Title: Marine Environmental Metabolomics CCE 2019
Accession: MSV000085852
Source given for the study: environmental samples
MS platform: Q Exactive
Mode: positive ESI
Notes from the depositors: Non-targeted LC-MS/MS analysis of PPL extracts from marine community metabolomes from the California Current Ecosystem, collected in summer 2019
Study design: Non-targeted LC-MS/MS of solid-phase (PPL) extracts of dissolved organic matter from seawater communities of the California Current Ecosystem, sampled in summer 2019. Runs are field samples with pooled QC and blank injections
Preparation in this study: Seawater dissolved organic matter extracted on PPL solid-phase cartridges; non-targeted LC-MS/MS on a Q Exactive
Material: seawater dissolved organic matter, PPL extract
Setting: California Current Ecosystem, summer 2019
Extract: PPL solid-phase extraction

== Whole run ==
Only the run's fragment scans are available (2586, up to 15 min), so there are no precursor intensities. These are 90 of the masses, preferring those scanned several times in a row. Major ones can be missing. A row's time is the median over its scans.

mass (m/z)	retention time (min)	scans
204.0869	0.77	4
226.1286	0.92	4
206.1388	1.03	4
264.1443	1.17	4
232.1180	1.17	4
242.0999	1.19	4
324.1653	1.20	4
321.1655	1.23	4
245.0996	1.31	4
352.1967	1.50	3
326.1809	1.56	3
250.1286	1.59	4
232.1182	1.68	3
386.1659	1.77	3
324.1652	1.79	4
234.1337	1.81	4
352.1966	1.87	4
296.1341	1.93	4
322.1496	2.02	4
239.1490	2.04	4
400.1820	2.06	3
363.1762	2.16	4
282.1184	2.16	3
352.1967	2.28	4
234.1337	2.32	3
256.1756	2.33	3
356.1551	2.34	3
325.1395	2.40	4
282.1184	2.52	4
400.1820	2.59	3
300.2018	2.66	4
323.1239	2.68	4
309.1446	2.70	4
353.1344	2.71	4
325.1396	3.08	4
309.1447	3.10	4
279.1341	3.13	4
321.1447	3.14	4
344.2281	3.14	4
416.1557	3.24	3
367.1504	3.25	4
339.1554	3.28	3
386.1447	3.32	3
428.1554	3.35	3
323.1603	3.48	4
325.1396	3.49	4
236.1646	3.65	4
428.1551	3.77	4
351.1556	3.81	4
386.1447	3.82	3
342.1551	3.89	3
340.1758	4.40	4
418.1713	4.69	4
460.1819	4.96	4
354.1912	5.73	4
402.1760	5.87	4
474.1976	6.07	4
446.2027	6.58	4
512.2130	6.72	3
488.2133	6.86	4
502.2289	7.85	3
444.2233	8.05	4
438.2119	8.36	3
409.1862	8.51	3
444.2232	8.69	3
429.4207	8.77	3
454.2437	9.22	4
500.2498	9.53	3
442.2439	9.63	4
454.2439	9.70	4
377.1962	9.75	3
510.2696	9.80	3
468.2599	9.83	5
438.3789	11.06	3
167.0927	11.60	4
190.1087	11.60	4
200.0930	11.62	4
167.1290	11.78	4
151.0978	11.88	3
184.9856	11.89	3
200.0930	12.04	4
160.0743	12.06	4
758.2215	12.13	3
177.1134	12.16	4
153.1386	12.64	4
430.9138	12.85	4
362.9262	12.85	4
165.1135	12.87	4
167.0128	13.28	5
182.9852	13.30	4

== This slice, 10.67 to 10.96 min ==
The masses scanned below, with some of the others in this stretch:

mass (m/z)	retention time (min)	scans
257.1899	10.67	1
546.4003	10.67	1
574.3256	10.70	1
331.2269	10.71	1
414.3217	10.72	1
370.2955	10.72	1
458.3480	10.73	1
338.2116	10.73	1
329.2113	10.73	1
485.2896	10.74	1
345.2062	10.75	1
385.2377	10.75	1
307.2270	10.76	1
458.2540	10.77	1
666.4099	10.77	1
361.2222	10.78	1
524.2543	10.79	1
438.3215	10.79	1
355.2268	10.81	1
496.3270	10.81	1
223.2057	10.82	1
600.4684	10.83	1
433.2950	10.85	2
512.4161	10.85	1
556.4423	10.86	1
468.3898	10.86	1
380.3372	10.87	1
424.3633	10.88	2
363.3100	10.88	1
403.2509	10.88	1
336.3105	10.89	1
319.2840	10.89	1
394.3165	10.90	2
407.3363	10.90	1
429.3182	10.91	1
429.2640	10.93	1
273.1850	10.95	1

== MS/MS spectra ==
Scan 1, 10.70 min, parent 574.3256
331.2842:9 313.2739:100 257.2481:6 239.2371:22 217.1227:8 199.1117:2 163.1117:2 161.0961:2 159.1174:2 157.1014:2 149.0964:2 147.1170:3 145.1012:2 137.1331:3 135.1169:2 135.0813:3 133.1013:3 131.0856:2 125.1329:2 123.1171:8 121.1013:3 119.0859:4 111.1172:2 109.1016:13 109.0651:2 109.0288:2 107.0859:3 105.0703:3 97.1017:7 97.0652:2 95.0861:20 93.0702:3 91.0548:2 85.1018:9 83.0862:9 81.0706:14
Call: A weak lead: SQMG 16:0, C25H48O11S, [M+NH4]+.
Peaks: m/z 81.0706 C6H9+; m/z 83.0862 C6H11+; m/z 85.1018 C6H13+; m/z 95.0861 C7H11+; m/z 97.1017 C7H13+; m/z 109.1016 C8H13+; m/z 119.0859 C9H11+; m/z 123.1171 C9H15+; m/z 217.1227 C14H17O2+; m/z 239.2371 C16H31O+; m/z 257.2481 C16H33O2+; m/z 313.2739 C19H37O3+; m/z 331.2842 C19H39O4+

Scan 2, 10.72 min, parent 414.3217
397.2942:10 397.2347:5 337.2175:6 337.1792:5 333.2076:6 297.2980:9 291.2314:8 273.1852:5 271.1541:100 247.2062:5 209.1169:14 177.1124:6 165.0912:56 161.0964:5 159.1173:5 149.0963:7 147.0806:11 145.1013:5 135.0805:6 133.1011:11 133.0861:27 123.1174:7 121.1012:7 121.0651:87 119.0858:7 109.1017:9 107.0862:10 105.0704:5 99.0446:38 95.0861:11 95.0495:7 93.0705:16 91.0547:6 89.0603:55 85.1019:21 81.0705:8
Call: Likely formula C23H40O5 ([M+NH4]+, ion C23H44NO5+).
Peaks: m/z 81.0705 C6H9+; m/z 85.1019 C6H13+; m/z 91.0547 C7H7+; m/z 93.0705 C7H9+; m/z 95.0495 C6H7O+; m/z 95.0861 C7H11+; m/z 99.0446 C5H7O2+; m/z 105.0704 C8H9+; m/z 107.0862 C8H11+; m/z 109.1017 C8H13+; m/z 119.0858 C9H11+; m/z 121.0651 C8H9O+; m/z 121.1012 C9H13+; m/z 123.1174 C9H15+; m/z 133.1011 C10H13+; m/z 135.0805 C9H11O+; m/z 145.1013 C11H13+; m/z 147.0806 C10H11O+; m/z 149.0963 C10H13O+; m/z 159.1173 C12H15+; m/z 161.0964 C11H13O+; m/z 165.0912 C10H13O2+; m/z 271.1541 C14H23O5+ (C9H21N lost)

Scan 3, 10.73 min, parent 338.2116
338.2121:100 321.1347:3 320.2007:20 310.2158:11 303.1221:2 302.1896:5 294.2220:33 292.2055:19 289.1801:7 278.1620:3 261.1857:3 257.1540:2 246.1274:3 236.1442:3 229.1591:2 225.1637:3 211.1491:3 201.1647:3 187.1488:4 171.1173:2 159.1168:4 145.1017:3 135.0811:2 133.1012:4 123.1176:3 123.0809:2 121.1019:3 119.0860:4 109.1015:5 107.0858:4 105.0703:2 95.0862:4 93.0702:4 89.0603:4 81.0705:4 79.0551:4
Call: Neutral losses: CO2 to 294.2220. By mass alone: 171.1173 C13H15+, 159.1168 C12H15+, 145.1017 C11H13+, 135.0811 C9H11O+, 133.1012 C10H13+, 123.1176 C9H15+, 123.0809 C8H11O+, 121.1019 C9H13+, 119.0860 C9H11+, 109.1015 C8H13+, 107.0858 C8H11+, 105.0703 C8H9+, 95.0862 C7H11+, 93.0702 C7H9+, 89.0603 C4H9O2+, 81.0705 C6H9+, 79.0551 C6H7+. No formula scored well. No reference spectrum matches.

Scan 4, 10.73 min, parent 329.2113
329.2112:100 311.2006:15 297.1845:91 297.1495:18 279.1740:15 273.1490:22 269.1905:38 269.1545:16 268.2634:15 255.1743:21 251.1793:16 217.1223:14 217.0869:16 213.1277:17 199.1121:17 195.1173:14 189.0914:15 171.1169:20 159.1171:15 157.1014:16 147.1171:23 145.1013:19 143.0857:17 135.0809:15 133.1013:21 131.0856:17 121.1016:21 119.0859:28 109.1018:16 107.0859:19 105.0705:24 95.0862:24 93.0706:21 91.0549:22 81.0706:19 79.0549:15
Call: The ion is C21H29O3+.
Peaks: m/z 79.0549 C6H7+; m/z 81.0706 C6H9+; m/z 91.0549 C7H7+; m/z 93.0706 C7H9+; m/z 95.0862 C7H11+; m/z 105.0705 C8H9+; m/z 107.0859 C8H11+; m/z 109.1018 C8H13+; m/z 119.0859 C9H11+; m/z 121.1016 C9H13+; m/z 131.0856 C10H11+ (C11H18O3 lost); m/z 133.1013 C10H13+ (C11H16O3 lost); m/z 135.0809 C9H11O+ (C12H18O2 lost); m/z 143.0857 C11H11+ (C10H18O3 lost); m/z 145.1013 C11H13+ (C10H16O3 lost); m/z 147.1171 C11H15+ (C10H14O3 lost); m/z 157.1014 C12H13+ (C9H16O3 lost); m/z 159.1171 C12H15+ (C9H14O3 lost); m/z 171.1169 C13H15+ (C8H14O3 lost); m/z 189.0914 C12H13O2+ (C9H16O lost); m/z 195.1173 C15H15+ (C6H14O3 lost); m/z 199.1121 C14H15O+ (C7H14O2 lost); m/z 213.1277 C15H17O+ (C6H12O2 lost); m/z 217.0869 C13H13O3+ (C8H16 lost); m/z 217.1223 C14H17O2+ (C7H12O lost); m/z 251.1793 C19H23+ (C2H6O3 lost); m/z 255.1743 C18H23O+ (C3H6O2 lost); m/z 269.1545 C18H21O2+ (C3H8O lost); m/z 269.1905 C19H25O+ (C2H4O2 lost); m/z 273.1490 C17H21O3+ (C4H8 lost); m/z 311.2006 C21H27O2+ (H2O lost); m/z 329.2112 C21H29O3+ (precursor)

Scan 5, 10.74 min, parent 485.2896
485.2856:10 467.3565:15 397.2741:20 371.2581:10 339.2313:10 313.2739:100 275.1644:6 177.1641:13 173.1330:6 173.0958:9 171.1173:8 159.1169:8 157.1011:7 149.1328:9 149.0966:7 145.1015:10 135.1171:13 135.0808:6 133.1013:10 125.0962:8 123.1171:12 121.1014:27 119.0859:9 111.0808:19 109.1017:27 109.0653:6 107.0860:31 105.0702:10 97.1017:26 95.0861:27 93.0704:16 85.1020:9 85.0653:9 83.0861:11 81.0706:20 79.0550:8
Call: A weak lead: LPG 16:0, C22H45O9P, [M+H]+. This scan alone may not settle the call.
Peaks: m/z 79.0550 C6H7+; m/z 81.0706 C6H9+; m/z 83.0861 C6H11+; m/z 85.0653 C5H9O+; m/z 85.1020 C6H13+; m/z 93.0704 C7H9+; m/z 95.0861 C7H11+; m/z 97.1017 C7H13+; m/z 105.0702 C8H9+; m/z 107.0860 C8H11+; m/z 109.0653 C7H9O+; m/z 109.1017 C8H13+; m/z 111.0808 C7H11O+; m/z 119.0859 C9H11+; m/z 121.1014 C9H13+; m/z 123.1171 C9H15+; m/z 125.0962 C8H13O+; m/z 133.1013 C10H13+; m/z 135.0808 C9H11O+; m/z 135.1171 C10H15+; m/z 145.1015 C11H13+; m/z 149.0966 C10H13O+; m/z 149.1328 C11H17+; m/z 157.1011 C12H13+; m/z 159.1169 C12H15+; m/z 171.1173 C13H15+; m/z 173.0958 C12H13O+; m/z 173.1330 C13H17+; m/z 177.1641 C13H21+; m/z 313.2739 C19H37O3+ (C3H9O6P lost); m/z 339.2313 C16H36O5P+ (C6H10O4 lost); m/z 371.2581 C17H40O6P+ (C5H6O3 lost); m/z 397.2741 C19H42O6P+ (C3H4O3 lost); m/z 485.2856 C22H46O9P+ (precursor)

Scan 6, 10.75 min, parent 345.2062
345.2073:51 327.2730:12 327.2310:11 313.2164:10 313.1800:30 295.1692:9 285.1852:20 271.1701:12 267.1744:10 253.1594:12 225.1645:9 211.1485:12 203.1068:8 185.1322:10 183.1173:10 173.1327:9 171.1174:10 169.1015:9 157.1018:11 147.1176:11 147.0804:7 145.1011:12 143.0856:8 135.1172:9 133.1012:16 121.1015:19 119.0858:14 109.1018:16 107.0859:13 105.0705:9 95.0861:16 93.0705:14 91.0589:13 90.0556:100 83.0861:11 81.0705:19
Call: The ion is C21H29O4+.
Peaks: m/z 81.0705 C6H9+; m/z 83.0861 C6H11+; m/z 93.0705 C7H9+; m/z 95.0861 C7H11+; m/z 105.0705 C8H9+; m/z 107.0859 C8H11+; m/z 109.1018 C8H13+; m/z 119.0858 C9H11+; m/z 121.1015 C9H13+; m/z 133.1012 C10H13+; m/z 135.1172 C10H15+; m/z 143.0856 C11H11+; m/z 145.1011 C11H13+; m/z 147.0804 C10H11O+ (C11H18O3 lost); m/z 147.1176 C11H15+ (C10H14O4 lost); m/z 157.1018 C12H13+ (C9H16O4 lost); m/z 169.1015 C13H13+ (C8H16O4 lost); m/z 171.1174 C13H15+ (C8H14O4 lost); m/z 173.1327 C13H17+ (C8H12O4 lost); m/z 183.1173 C14H15+ (C7H14O4 lost); m/z 185.1322 C14H17+ (C7H12O4 lost); m/z 203.1068 C13H15O2+ (C8H14O2 lost); m/z 211.1485 C16H19+ (C5H10O4 lost); m/z 225.1645 C17H21+ (C4H8O4 lost); m/z 253.1594 C18H21O+ (C3H8O3 lost); m/z 267.1744 C19H23O+ (C2H6O3 lost); m/z 271.1701 C18H23O2+ (C3H6O2 lost); m/z 285.1852 C19H25O2+ (C2H4O2 lost); m/z 295.1692 C20H23O2+; m/z 313.1800 C20H25O3+ (CH4O lost); m/z 345.2073 C21H29O4+ (precursor)
Candidates, with the chance of each: C=C1CC23CC1CCC2C1CCC(O)C(C)(C(=O)OC)C1C3C(=O)OC as [M+H-H2O]+: 0.06; C=C1CC23CC1CCC2C1=CCCC(C)(C(=O)OC)C1C3C(=O)OC as [M+H]+: 0.05; other: 0.89

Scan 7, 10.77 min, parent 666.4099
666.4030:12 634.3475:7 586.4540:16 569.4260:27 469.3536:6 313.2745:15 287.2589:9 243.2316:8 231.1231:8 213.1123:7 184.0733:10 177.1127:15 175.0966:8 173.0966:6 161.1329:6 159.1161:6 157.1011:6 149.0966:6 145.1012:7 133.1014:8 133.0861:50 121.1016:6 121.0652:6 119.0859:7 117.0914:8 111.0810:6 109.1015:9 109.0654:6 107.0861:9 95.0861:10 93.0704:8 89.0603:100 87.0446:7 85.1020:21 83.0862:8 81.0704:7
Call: Likely formula C29H60O13S ([M+NH4]+, ion C29H64NO13S+). Likely class: Organic sulfuric acids and derivatives. This scan alone may not settle the call.
Peaks: m/z 81.0704 C6H9+; m/z 83.0862 C6H11+; m/z 85.1020 C6H13+; m/z 87.0446 C4H7O2+; m/z 89.0603 C4H9O2+; m/z 93.0704 C7H9+; m/z 95.0861 C7H11+; m/z 107.0861 C8H11+; m/z 109.0654 C7H9O+; m/z 109.1015 C8H13+; m/z 111.0810 C7H11O+; m/z 117.0914 C6H13O2+; m/z 119.0859 C9H11+; m/z 121.0652 C8H9O+; m/z 121.1016 C9H13+; m/z 133.0861 C6H13O3+; m/z 133.1014 C10H13+; m/z 145.1012 C11H13+; m/z 149.0966 C10H13O+; m/z 157.1011 C12H13+; m/z 161.1329 C12H17+; m/z 173.0966 C12H13O+; m/z 175.0966 C8H15O4+; m/z 177.1127 C8H17O4+; m/z 213.1123 C11H17O4+; m/z 231.1231 C11H19O5+; m/z 287.2589 C17H35O3+; m/z 313.2745 C19H37O3+; m/z 469.3536 C27H49O6+; m/z 569.4260 C29H61O10+ (H3NO3S lost)
Candidates for C29H60O13S [M+NH4]+, with the chance of each: CCCCCCCCCCCOCCOCCOCCOCCOCCOCCOCCOCCOCCOS(=O)(=O)O (in silico): 0.11; other: 0.89

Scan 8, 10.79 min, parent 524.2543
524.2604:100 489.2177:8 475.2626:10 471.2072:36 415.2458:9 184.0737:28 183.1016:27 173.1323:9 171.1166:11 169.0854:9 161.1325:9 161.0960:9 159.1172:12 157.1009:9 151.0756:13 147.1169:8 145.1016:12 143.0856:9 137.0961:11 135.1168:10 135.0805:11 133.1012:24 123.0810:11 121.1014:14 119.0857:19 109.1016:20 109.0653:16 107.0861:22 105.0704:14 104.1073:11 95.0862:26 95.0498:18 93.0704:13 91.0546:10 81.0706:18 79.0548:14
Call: Neutral losses: H2O + NH3 to 489.2177. By mass alone: 161.1325 C12H17+, 159.1172 C12H15+, 147.1169 C11H15+, 145.1016 C11H13+, 143.0856 C11H11+, 135.1168 C10H15+, 135.0805 C9H11O+, 133.1012 C10H13+, 123.0810 C8H11O+, 121.1014 C9H13+, 119.0857 C9H11+, 109.1016 C8H13+, 109.0653 C7H9O+, 107.0861 C8H11+, 105.0704 C8H9+, 104.1073 C5H14NO+, 95.0862 C7H11+, 95.0498 C6H7O+, 93.0704 C7H9+, 91.0546 C7H7+, 81.0706 C6H9+, 79.0548 C6H7+. Commonly read as 104.1073 (choline), 91.0546 (benzyl or tropylium), though other structures fit. Candidate ion formulas, none certain: C32H34N3O4+ 0.39. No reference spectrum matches.

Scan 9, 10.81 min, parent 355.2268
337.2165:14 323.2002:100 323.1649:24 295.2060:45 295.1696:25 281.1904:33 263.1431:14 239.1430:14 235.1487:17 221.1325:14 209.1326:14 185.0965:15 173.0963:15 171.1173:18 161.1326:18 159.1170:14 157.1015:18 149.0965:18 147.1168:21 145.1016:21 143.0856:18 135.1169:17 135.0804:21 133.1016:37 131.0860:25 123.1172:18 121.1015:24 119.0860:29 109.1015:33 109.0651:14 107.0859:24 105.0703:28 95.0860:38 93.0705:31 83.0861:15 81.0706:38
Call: Neutral losses: H2O to 337.2165, C2H4O2 to 295.2060. By mass alone: 171.1173 C13H15+, 161.1326 C12H17+, 159.1170 C12H15+, 157.1015 C12H13+, 149.0965 C10H13O+, 147.1168 C11H15+, 145.1016 C11H13+, 143.0856 C11H11+, 135.1169 C10H15+, 133.1016 C10H13+, 131.0860 C10H11+, 123.1172 C9H15+, 121.1015 C9H13+, 119.0860 C9H11+, 109.1015 C8H13+, 109.0651 C7H9O+, 107.0859 C8H11+, 105.0703 C8H9+, 95.0860 C7H11+, 93.0705 C7H9+, 83.0861 C6H11+, 81.0706 C6H9+. No formula scored well. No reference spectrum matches.

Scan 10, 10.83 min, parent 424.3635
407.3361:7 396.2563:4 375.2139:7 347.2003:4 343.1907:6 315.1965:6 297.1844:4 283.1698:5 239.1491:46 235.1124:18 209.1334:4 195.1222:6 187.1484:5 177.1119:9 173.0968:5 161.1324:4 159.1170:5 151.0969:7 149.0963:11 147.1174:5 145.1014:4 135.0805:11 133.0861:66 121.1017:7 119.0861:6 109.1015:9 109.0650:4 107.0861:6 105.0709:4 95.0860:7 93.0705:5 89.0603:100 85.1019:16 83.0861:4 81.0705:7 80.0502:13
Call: [M+NH4]+ of C22H46O6; probably Laureth-5, CCCCCCCCCCCCOCCOCCOCCOCCOCCO or a near isomer. Likely class: Organooxygen compounds.
Peaks: m/z 81.0705 C6H9+; m/z 83.0861 C6H11+; m/z 85.1019 C6H13+; m/z 93.0705 C7H9+; m/z 95.0860 C7H11+; m/z 105.0709 C8H9+; m/z 107.0861 C8H11+; m/z 109.0650 C7H9O+; m/z 109.1015 C8H13+; m/z 119.0861 C9H11+; m/z 121.1017 C9H13+; m/z 135.0805 C9H11O+; m/z 145.1014 C11H13+; m/z 147.1174 C11H15+; m/z 149.0963 C10H13O+; m/z 151.0969 C6H15O4+; m/z 159.1170 C12H15+; m/z 161.1324 C12H17+; m/z 187.1484 C14H19+; m/z 239.1491 C10H23O6+ (C12H27N lost)
Candidates for C22H46O6 [M+NH4]+, with the chance of each: Laureth-5, CCCCCCCCCCCCOCCOCCOCCOCCOCCO: 0.18; CCCCCCCCCCC(C)OCCOCCOCCOCCOCCO: 0.08; CCCCCCCCCC(CC)OCCOCCOCCOCCOCCO: 0.05; other: 0.69

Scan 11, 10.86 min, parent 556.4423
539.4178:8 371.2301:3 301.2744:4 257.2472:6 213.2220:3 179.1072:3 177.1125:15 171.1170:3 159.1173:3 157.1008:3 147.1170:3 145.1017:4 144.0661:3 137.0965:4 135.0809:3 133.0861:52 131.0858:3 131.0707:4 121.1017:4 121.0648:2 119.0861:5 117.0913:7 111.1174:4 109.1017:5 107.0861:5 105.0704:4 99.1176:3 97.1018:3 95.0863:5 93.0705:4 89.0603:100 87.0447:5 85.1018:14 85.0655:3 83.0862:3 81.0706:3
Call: [M+NH4]+ of C28H58O9; a weak lead is Octaethylene glycol monododecyl ether, CCCCCCCCCCCCOCCOCCOCCOCCOCCOCCOCCOCCO or something close to it. Likely class: Organooxygen compounds.
Peaks: m/z 85.1018 C6H13+; m/z 87.0447 C4H7O2+; m/z 89.0603 C4H9O2+; m/z 95.0863 C7H11+; m/z 105.0704 C8H9+; m/z 107.0861 C8H11+; m/z 109.1017 C8H13+; m/z 111.1174 C8H15+; m/z 117.0913 C6H13O2+; m/z 119.0861 C9H11+; m/z 121.1017 C9H13+; m/z 131.0707 C6H11O3+; m/z 133.0861 C6H13O3+; m/z 177.1125 C8H17O4+; m/z 539.4178 C28H59O9+ (NH3 lost)
Candidates for C28H58O9 [M+NH4]+, with the chance of each: Octaethylene glycol monododecyl ether, CCCCCCCCCCCCOCCOCCOCCOCCOCCOCCOCCOCCO: 0.34; other: 0.66

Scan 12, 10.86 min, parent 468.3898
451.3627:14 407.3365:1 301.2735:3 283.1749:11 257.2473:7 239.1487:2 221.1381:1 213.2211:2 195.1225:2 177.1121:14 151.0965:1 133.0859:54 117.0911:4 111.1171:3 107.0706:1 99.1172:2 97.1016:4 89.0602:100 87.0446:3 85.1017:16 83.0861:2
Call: Likely formula C24H50O7 ([M+NH4]+, ion C24H54NO7+). Likely class: Organooxygen compounds.
Peaks: m/z 85.1017 C6H13+; m/z 97.1016 C7H13+
Candidates for C24H50O7 [M+NH4]+, with the chance of each: Hexaethylene glycol monododecyl ether, CCCCCCCCCCCCOCCOCCOCCOCCOCCOCCO: 0.38; CCCCCCCCCCC(C)OCCOCCOCCOCCOCCOCCO (in silico): 0.05; other: 0.57

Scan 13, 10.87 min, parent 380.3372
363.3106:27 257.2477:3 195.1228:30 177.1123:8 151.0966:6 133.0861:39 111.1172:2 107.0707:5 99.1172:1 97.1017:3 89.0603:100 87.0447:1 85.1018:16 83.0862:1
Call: [M+NH4]+ of C20H42O5; probably 3,6,9,12-Tetraoxatetracosan-1-ol, CCCCCCCCCCCCOCCOCCOCCOCCO or a near isomer. Likely class: Organooxygen compounds.
Peaks: m/z 85.1018 C6H13+; m/z 107.0707 C4H11O3+; m/z 151.0966 C6H15O4+; m/z 195.1228 C8H19O5+ (C12H27N lost); m/z 363.3106 C20H43O5+ (NH3 lost)

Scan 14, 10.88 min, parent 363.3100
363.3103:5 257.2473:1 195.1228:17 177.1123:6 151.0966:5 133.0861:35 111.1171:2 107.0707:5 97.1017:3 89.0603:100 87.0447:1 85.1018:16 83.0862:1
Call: Comes out with scan 13, and the two masses fit one molecule, C20H42O5, as [M+NH4]+ there and [M+H]+ here. [M+H]+ of C20H42O5; a weak lead is 3,6,9,12-Tetraoxatetracosan-1-ol, CCCCCCCCCCCCOCCOCCOCCOCCO or something close to it.
Peaks: m/z 85.1018 C6H13+; m/z 107.0707 C4H11O3+; m/z 151.0966 C6H15O4+; m/z 195.1228 C8H19O5+ (C12H24 lost); m/z 363.3103 C20H43O5+ (precursor)
Candidates for C20H42O5 [M+H]+, with the chance of each: 3,6,9,12-Tetraoxatetracosan-1-ol, CCCCCCCCCCCCOCCOCCOCCOCCO: 0.30; 2-[2-[2-[2-(3-methylundecoxy)ethoxy]ethoxy]ethoxy]ethanol, CCCCCCCCC(C)CCOCCOCCOCCOCCO: 0.03; other: 0.67

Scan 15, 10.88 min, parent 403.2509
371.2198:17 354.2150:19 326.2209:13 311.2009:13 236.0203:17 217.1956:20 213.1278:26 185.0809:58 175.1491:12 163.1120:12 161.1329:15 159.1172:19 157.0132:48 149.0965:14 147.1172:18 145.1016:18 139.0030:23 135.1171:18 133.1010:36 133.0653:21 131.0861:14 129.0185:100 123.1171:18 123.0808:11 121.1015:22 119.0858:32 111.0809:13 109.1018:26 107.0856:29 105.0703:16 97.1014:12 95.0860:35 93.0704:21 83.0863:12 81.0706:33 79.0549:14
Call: By mass alone: 163.1120 C11H15O+, 161.1329 C12H17+, 159.1172 C12H15+, 149.0965 C10H13O+, 147.1172 C11H15+, 145.1016 C11H13+, 135.1171 C10H15+, 133.1010 C10H13+, 131.0861 C10H11+, 123.1171 C9H15+, 123.0808 C8H11O+, 121.1015 C9H13+, 119.0858 C9H11+, 111.0809 C7H11O+, 109.1018 C8H13+, 107.0856 C8H11+, 105.0703 C8H9+, 97.1014 C7H13+, 95.0860 C7H11+, 93.0704 C7H9+, 83.0863 C6H11+, 81.0706 C6H9+, 79.0549 C6H7+. Candidate ion formulas, none certain: C21H39O5S+ 0.16. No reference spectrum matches.

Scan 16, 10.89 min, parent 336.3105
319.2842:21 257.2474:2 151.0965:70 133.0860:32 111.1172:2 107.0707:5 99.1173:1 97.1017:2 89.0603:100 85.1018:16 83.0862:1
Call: [M+NH4]+ of C18H38O4; probably Triethylene Glycol Monododecyl Ether, CCCCCCCCCCCCOCCOCCOCCO or a near isomer. Likely class: Organooxygen compounds.
Peaks: m/z 85.1018 C6H13+; m/z 107.0707 C4H11O3+; m/z 151.0965 C6H15O4+ (C12H27N lost); m/z 319.2842 C18H39O4+ (NH3 lost)

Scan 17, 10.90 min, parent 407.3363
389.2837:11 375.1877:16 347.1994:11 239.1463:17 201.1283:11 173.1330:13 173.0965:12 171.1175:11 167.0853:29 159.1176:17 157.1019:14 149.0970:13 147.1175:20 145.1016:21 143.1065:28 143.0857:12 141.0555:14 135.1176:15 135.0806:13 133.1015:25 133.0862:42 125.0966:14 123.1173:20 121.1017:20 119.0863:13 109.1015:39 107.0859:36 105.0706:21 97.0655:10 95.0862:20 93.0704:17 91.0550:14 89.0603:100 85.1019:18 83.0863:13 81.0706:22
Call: Appears at about the same time as scan 10, and together they fit one molecule, C22H46O6, as [M+NH4]+ there and [M+H]+ here. [M+H]+ of C22H46O6; probably Laureth-5, CCCCCCCCCCCCOCCOCCOCCOCCOCCO or a near isomer.
Peaks: m/z 81.0706 C6H9+; m/z 83.0863 C6H11+; m/z 85.1019 C6H13+; m/z 91.0550 C7H7+; m/z 93.0704 C7H9+; m/z 95.0862 C7H11+; m/z 97.0655 C6H9O+; m/z 105.0706 C8H9+; m/z 107.0859 C8H11+; m/z 109.1015 C8H13+; m/z 119.0863 C9H11+; m/z 121.1017 C9H13+; m/z 123.1173 C9H15+; m/z 125.0966 C8H13O+; m/z 133.1015 C10H13+; m/z 135.0806 C9H11O+; m/z 135.1176 C10H15+; m/z 141.0555 C7H9O3+; m/z 143.0857 C11H11+; m/z 143.1065 C8H15O2+; m/z 145.1016 C11H13+; m/z 147.1175 C11H15+; m/z 149.0970 C10H13O+; m/z 157.1019 C12H13+; m/z 159.1176 C12H15+; m/z 171.1175 C13H15+; m/z 173.1330 C13H17+
Candidates for C22H46O6 [M+H]+, with the chance of each: Laureth-5, CCCCCCCCCCCCOCCOCCOCCOCCOCCO: 0.27; other: 0.73

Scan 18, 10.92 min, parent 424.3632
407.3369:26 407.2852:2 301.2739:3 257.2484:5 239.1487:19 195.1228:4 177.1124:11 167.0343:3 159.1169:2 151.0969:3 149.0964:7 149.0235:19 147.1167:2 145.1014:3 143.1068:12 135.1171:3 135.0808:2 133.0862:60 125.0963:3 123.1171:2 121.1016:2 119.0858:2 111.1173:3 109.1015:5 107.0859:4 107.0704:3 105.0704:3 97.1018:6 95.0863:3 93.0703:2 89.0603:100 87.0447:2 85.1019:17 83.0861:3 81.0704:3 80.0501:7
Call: [M+NH4]+ of C22H46O6; probably Laureth-5, CCCCCCCCCCCCOCCOCCOCCOCCOCCO or a near isomer. Likely class: Organooxygen compounds.
Peaks: m/z 85.1019 C6H13+; m/z 97.1018 C7H13+; m/z 109.1015 C8H13+; m/z 143.1068 C8H15O2+; m/z 149.0964 C10H13O+; m/z 407.3369 C22H47O6+ (NH3 lost)

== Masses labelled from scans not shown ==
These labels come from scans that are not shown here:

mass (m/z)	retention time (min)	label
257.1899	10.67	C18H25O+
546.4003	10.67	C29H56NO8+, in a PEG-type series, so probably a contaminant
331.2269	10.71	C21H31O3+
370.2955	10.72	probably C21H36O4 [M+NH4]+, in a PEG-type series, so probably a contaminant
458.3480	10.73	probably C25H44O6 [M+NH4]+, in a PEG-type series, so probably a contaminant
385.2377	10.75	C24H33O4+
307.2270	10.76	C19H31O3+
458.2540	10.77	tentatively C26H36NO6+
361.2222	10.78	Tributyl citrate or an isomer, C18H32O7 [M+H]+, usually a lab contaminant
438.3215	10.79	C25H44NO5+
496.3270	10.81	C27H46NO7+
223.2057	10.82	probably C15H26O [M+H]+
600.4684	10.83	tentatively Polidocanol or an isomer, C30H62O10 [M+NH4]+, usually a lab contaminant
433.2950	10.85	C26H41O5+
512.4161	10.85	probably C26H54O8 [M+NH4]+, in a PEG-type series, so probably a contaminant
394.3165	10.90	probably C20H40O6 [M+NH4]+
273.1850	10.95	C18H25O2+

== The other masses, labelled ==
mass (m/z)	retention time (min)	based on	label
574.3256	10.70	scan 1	tentatively SQMG 16:0, C25H48O11S [M+NH4]+
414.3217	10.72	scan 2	probably C23H40O5 [M+NH4]+, in a PEG-type series, so probably a contaminant
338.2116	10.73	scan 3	unlabelled
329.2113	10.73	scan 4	C21H29O3+
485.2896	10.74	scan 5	tentatively LPG 16:0, C22H45O9P [M+H]+
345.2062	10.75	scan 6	C21H29O4+
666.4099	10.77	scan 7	probably C29H60O13S [M+NH4]+
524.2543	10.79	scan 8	unlabelled
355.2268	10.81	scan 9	unlabelled
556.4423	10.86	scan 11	tentatively Octaethylene glycol monododecyl ether or an isomer, C28H58O9 [M+NH4]+, usually a lab contaminant
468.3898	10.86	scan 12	probably C24H50O7 [M+NH4]+, in a PEG-type series, so probably a contaminant
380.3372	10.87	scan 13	likely 3,6,9,12-Tetraoxatetracosan-1-ol or an isomer, C20H42O5 [M+NH4]+, usually a lab contaminant
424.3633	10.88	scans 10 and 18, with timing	probably [M+NH4]+ of the molecule that gives 407.3363 (likely Laureth-5 or an isomer), usually a lab contaminant
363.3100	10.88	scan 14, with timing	probably [M+H]+ of the molecule that gives 380.3372 (likely 3,6,9,12-Tetraoxatetracosan-1-ol or an isomer), usually a lab contaminant
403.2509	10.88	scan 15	unlabelled
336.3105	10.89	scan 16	likely Triethylene Glycol Monododecyl Ether or an isomer, C18H38O4 [M+NH4]+, usually a lab contaminant
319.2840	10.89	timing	probably [M+H]+ of the molecule that gives 336.3105 (likely Triethylene Glycol Monododecyl Ether or an isomer), usually a lab contaminant
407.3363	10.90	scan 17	likely Laureth-5 or an isomer, C22H46O6 [M+H]+, usually a lab contaminant
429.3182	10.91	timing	probably [M+Na]+ of the molecule that gives 407.3363 (likely Laureth-5 or an isomer), usually a lab contaminant
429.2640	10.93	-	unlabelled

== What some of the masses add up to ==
- At 10.87 min, 2 masses probably come from one molecule, likely 3,6,9,12-Tetraoxatetracosan-1-ol or an isomer (C20H42O5), usually a lab contaminant: 380.3372 [M+NH4]+ and 363.3100 [M+H]+.
- At 10.89 min, 2 masses probably come from one molecule, likely Triethylene Glycol Monododecyl Ether or an isomer (C18H38O4), usually a lab contaminant: 336.3105 [M+NH4]+ and 319.2840 [M+H]+.
- At 10.90 min, 3 masses probably come from one molecule, likely Laureth-5 or an isomer (C22H46O6), usually a lab contaminant: 407.3363 [M+H]+, 429.3182 [M+Na]+ and 424.3633 [M+NH4]+.